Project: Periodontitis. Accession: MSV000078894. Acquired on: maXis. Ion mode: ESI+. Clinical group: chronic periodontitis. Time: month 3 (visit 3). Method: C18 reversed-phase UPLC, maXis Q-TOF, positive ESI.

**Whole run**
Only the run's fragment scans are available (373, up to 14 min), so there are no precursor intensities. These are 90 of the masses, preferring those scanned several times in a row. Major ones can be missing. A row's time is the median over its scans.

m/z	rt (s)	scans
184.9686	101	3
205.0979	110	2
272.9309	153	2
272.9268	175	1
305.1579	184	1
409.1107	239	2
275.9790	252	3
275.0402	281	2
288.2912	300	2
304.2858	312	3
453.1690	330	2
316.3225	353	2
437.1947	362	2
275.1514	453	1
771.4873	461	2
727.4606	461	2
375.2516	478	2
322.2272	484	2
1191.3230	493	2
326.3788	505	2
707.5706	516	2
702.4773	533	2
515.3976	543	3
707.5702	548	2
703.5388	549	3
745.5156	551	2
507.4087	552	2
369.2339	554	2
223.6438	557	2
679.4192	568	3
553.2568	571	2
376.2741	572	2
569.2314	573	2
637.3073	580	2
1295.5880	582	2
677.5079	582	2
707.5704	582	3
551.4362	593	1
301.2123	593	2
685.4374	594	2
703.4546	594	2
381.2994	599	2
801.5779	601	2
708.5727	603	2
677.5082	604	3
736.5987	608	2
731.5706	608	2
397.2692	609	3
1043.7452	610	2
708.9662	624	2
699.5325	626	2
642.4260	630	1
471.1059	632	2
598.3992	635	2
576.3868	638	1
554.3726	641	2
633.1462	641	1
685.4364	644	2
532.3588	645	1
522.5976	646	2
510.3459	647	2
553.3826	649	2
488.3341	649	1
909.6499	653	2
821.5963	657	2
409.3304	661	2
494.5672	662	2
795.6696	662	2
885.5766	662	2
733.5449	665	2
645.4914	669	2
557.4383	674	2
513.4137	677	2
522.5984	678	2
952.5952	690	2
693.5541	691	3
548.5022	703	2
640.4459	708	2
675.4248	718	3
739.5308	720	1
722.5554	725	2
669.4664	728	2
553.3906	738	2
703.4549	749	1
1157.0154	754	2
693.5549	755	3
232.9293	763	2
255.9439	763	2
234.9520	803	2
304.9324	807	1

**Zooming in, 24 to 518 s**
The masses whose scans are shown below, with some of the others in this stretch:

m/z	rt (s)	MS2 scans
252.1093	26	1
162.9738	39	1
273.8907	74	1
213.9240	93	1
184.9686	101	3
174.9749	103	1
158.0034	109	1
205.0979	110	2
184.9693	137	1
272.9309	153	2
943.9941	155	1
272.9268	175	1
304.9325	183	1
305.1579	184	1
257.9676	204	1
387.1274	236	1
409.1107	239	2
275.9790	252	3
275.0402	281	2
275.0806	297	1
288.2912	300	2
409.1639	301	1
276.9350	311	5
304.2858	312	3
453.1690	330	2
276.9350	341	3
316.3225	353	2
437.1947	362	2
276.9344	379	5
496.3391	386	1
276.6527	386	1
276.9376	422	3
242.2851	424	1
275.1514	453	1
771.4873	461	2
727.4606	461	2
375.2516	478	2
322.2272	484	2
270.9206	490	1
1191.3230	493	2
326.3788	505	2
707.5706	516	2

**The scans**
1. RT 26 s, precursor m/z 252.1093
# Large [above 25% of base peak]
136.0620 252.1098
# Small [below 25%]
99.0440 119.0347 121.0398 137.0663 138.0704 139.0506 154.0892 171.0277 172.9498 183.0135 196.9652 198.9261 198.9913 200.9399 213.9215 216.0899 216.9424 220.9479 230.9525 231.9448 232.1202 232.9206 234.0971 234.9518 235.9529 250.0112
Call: C10H14N5O3+; most likely C10H13N5O3 as [M+H]+. No structure assigned. (p = 0.91).
Peak assignments:
- 252.1098 C10H14N5O3+ precursor
- 234.0971 C10H12N5O2+ (loss of H2O)
- 216.0899 C10H10N5O+ (loss of 2 H2O)
- 139.0506 C6H7N2O2+
- 136.0620 C5H6N5+
- 121.0398 C6H5N2O+
- 99.0440 C5H7O2+

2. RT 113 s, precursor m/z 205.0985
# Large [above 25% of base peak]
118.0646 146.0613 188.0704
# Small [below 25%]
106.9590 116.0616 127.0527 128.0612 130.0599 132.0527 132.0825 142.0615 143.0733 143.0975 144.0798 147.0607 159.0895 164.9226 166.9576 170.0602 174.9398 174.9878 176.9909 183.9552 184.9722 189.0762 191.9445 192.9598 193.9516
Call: C11H13N2O2+; most likely C11H12N2O2 as [M+H]+. No structure assigned. (p = 0.90). Class: Carboxylic acids and derivatives.
Ranked candidates for C11H12N2O2 [M+H]+:
- Tryptophan, NC(Cc1c[nH]c2ccccc12)C(=O)O, p=35%
- not listed, p=65%
Peak assignments:
- 188.0704 C11H10NO2+ (loss of NH3)
- 170.0602 C11H8NO+ (loss of H2O + NH3)
- 146.0613 C9H8NO+ (loss of C2H5NO)
- 144.0798 C10H10N+ (loss of CH3NO2)
- 132.0825 C9H10N+ (loss of C2H3NO2)
- 127.0527 C10H7+ (loss of CH6N2O2)
- 118.0646 C8H8N+ (loss of C3H5NO2)

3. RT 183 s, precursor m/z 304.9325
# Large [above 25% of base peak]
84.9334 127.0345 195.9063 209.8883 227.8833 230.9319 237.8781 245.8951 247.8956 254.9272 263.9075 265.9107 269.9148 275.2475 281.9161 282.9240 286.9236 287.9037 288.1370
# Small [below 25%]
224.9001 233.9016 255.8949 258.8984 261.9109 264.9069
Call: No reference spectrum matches. Formula: undetermined. Neutral losses: H2O to 286.9236, C2H2O3 to 230.9319.

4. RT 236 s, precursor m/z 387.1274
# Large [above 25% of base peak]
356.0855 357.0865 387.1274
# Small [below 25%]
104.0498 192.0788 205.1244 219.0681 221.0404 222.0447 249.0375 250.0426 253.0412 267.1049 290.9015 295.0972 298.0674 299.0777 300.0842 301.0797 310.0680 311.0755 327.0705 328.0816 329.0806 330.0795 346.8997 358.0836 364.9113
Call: Neutral formula C22H18N4OS ([M+H]+); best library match Axitinib, SMILES CNC(=O)c1ccccc1Sc1ccc2c(C=Cc3ccccn3)n[nH]c2c1. Compound class: Organosulfur compounds / Thioethers.
Peak assignments:
- 387.1274 C22H19N4OS+ precursor
- 356.0855 C21H14N3OS+ (loss of CH5N)
- 328.0816 C21H14NOS+ (loss of CH5N3)
- 327.0705 C19H11N4S+ (loss of C3H8O)
- 310.0680 C21H12NS+ (loss of CH7N3O)
- 300.0842 C20H14NS+ (loss of C2H5N3O)
- 298.0674 C20H12NS+ (loss of C2H7N3O)
- 295.0972 C19H11N4+ (loss of C3H8OS)
- 249.0375 C16H9OS+
- 104.0498 C7H6N+

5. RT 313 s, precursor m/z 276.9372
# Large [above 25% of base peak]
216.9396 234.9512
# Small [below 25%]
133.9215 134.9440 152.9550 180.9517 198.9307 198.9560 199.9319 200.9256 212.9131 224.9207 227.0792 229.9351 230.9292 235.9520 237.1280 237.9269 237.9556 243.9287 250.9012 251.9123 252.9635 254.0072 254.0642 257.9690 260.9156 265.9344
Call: Likely inorganic or metal-containing ion. (p = 0.80)

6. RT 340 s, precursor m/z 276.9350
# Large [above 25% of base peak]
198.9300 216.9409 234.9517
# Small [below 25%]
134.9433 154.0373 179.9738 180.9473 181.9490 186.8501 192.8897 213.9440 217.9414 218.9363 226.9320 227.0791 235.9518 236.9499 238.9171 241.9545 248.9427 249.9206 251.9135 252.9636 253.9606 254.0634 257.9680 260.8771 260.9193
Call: Likely inorganic or metal-containing ion. (p = 0.80)

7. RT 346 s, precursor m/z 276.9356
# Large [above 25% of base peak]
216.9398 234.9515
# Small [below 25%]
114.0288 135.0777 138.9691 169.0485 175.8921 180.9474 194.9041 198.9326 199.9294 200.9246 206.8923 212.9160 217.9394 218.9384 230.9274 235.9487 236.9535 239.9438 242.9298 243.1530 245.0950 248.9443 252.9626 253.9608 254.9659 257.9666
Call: Likely inorganic or metal-containing ion. (p = 0.80)

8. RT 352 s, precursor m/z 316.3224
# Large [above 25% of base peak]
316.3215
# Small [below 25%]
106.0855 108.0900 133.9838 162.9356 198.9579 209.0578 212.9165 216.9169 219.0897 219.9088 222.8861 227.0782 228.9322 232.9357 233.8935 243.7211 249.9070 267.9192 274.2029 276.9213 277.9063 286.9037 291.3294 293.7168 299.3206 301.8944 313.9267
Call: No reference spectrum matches. Formula: undetermined.

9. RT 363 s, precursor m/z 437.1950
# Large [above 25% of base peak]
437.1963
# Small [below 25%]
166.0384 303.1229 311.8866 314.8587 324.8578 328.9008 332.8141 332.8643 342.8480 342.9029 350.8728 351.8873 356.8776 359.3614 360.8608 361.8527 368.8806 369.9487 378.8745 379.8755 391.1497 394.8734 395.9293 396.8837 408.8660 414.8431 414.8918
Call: Tentative composition C24H30NaO6+. Another ion of the same compound would help confirm this.

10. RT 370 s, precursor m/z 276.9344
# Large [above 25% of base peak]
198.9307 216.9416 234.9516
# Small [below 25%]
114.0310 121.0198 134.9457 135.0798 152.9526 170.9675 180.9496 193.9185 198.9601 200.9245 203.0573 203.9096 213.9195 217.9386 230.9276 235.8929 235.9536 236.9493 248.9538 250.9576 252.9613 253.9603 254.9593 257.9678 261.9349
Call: Likely inorganic or metal-containing ion. (p = 0.80)

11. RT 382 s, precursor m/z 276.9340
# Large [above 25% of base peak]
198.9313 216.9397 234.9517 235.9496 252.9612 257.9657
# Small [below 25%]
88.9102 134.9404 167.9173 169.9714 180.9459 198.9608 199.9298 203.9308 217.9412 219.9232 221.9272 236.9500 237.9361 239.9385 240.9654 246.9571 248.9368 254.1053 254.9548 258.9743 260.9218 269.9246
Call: Likely inorganic or metal-containing ion. (p = 0.80)

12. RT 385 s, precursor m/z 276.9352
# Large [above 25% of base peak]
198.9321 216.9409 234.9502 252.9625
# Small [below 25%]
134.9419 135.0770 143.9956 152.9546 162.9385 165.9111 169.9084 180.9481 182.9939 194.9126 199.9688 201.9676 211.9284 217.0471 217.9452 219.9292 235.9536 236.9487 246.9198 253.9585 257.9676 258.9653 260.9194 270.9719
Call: Likely inorganic or metal-containing ion. (p = 0.80)

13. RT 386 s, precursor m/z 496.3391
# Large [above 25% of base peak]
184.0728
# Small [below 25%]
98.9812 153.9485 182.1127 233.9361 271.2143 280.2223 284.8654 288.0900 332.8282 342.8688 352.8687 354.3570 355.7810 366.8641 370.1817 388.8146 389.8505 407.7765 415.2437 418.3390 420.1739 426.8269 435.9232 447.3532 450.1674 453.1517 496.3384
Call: Composition C24H51NO7P+; not identified further. (p = 0.93). Class: Glycerophospholipids.
Peak assignments:
- 496.3384 C24H51NO7P+ precursor
- 184.0728 C5H15NO4P+

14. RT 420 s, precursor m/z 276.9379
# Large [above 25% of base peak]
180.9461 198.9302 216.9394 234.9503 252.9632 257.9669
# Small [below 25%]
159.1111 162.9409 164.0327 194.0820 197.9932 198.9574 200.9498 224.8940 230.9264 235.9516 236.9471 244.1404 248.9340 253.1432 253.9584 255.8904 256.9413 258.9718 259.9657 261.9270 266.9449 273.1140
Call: Likely inorganic or metal-containing ion. A better scan would help confirm this. (p = 0.78)

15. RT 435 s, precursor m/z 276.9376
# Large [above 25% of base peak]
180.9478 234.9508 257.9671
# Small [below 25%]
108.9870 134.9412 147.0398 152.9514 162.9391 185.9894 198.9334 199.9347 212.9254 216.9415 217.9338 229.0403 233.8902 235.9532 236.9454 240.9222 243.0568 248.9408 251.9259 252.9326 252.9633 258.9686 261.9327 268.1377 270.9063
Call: Likely inorganic or metal-containing ion. A better scan would help confirm this. (p = 0.77)

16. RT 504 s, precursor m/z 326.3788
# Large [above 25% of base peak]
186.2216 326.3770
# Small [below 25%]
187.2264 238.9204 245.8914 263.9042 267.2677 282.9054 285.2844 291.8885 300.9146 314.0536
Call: Tentatively Didecyl-dimethylammonium, CCCCCCCCCC[N+](C)(C)CCCCCCCCCC or a related isomer (C22H48N, [M]+).

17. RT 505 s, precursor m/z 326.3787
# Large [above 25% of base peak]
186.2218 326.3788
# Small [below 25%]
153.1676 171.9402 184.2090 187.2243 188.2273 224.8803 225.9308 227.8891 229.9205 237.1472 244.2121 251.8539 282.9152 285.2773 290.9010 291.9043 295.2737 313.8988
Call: [M]+ of C22H48N: Didecyl-dimethylammonium, CCCCCCCCCC[N+](C)(C)CCCCCCCCCC, or an isomer much like it. (p = 1.00). Class: Organonitrogen compounds.
Ranked candidates for C22H48N [M]+:
- Didecyl-dimethylammonium, CCCCCCCCCC[N+](C)(C)CCCCCCCCCC, p=39%
- not listed, p=61%
Peak assignments:
- 326.3788 C22H48N+ precursor
- 186.2218 C12H28N+

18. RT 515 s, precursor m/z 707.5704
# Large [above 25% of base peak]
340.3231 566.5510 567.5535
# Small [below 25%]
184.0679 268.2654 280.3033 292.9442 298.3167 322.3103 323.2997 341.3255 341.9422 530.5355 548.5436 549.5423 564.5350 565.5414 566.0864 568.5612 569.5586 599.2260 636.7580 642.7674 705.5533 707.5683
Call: Composition C38H80N2O7P+; not identified further. (p = 0.96). Class: Organic phosphoric acids and derivatives.
Peak assignments:
- 707.5683 C38H80N2O7P+ precursor
- 566.5510 C36H72NO3+
- 564.5350 C36H70NO3+
- 548.5436 C36H70NO2+
- 530.5355 C36H68NO+
- 340.3231 C21H42NO2+
- 322.3103 C21H40NO+
- 280.3033 C19H38N+
- 268.2654 C17H34NO+

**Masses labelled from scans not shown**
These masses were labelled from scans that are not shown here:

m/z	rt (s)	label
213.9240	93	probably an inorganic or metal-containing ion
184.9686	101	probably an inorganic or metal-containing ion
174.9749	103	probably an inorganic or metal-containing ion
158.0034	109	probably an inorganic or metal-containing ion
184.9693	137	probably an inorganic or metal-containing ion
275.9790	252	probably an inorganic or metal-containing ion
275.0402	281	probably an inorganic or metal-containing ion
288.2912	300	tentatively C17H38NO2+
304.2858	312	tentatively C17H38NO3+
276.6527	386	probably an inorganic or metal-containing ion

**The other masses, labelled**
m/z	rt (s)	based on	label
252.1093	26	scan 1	probably C10H13N5O3 [M+H]+
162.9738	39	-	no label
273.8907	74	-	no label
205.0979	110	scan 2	probably C11H12N2O2 [M+H]+
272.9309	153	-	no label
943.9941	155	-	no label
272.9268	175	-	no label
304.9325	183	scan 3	no label
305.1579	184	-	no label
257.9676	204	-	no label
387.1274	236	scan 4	putatively Axitinib, C22H18N4OS [M+H]+
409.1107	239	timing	probably [M+Na]+ of the molecule that gives 387.1274 (putatively Axitinib)
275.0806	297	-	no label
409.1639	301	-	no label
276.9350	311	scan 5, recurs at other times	probably an inorganic or metal-containing ion (perhaps background, or a peak's tail)
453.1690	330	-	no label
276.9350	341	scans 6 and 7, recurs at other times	probably an inorganic or metal-containing ion (perhaps background, or a peak's tail)
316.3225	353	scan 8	no label
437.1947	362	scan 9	tentatively C24H30NaO6+
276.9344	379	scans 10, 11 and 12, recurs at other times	probably an inorganic or metal-containing ion (perhaps background, or a peak's tail)
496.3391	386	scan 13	C24H51NO7P+
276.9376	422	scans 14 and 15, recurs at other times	probably an inorganic or metal-containing ion (perhaps background, or a peak's tail)
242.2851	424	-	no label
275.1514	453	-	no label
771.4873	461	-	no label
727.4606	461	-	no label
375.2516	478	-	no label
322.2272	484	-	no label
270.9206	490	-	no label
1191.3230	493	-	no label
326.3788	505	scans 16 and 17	Didecyl-dimethylammonium or an isomer, C22H48N [M]+, usually a lab contaminant
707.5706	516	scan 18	C38H80N2O7P+

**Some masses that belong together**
- At 236 s, 2 masses probably come from one molecule, putatively Axitinib (C22H18N4OS): 387.1274 [M+H]+ and 409.1107 [M+Na]+.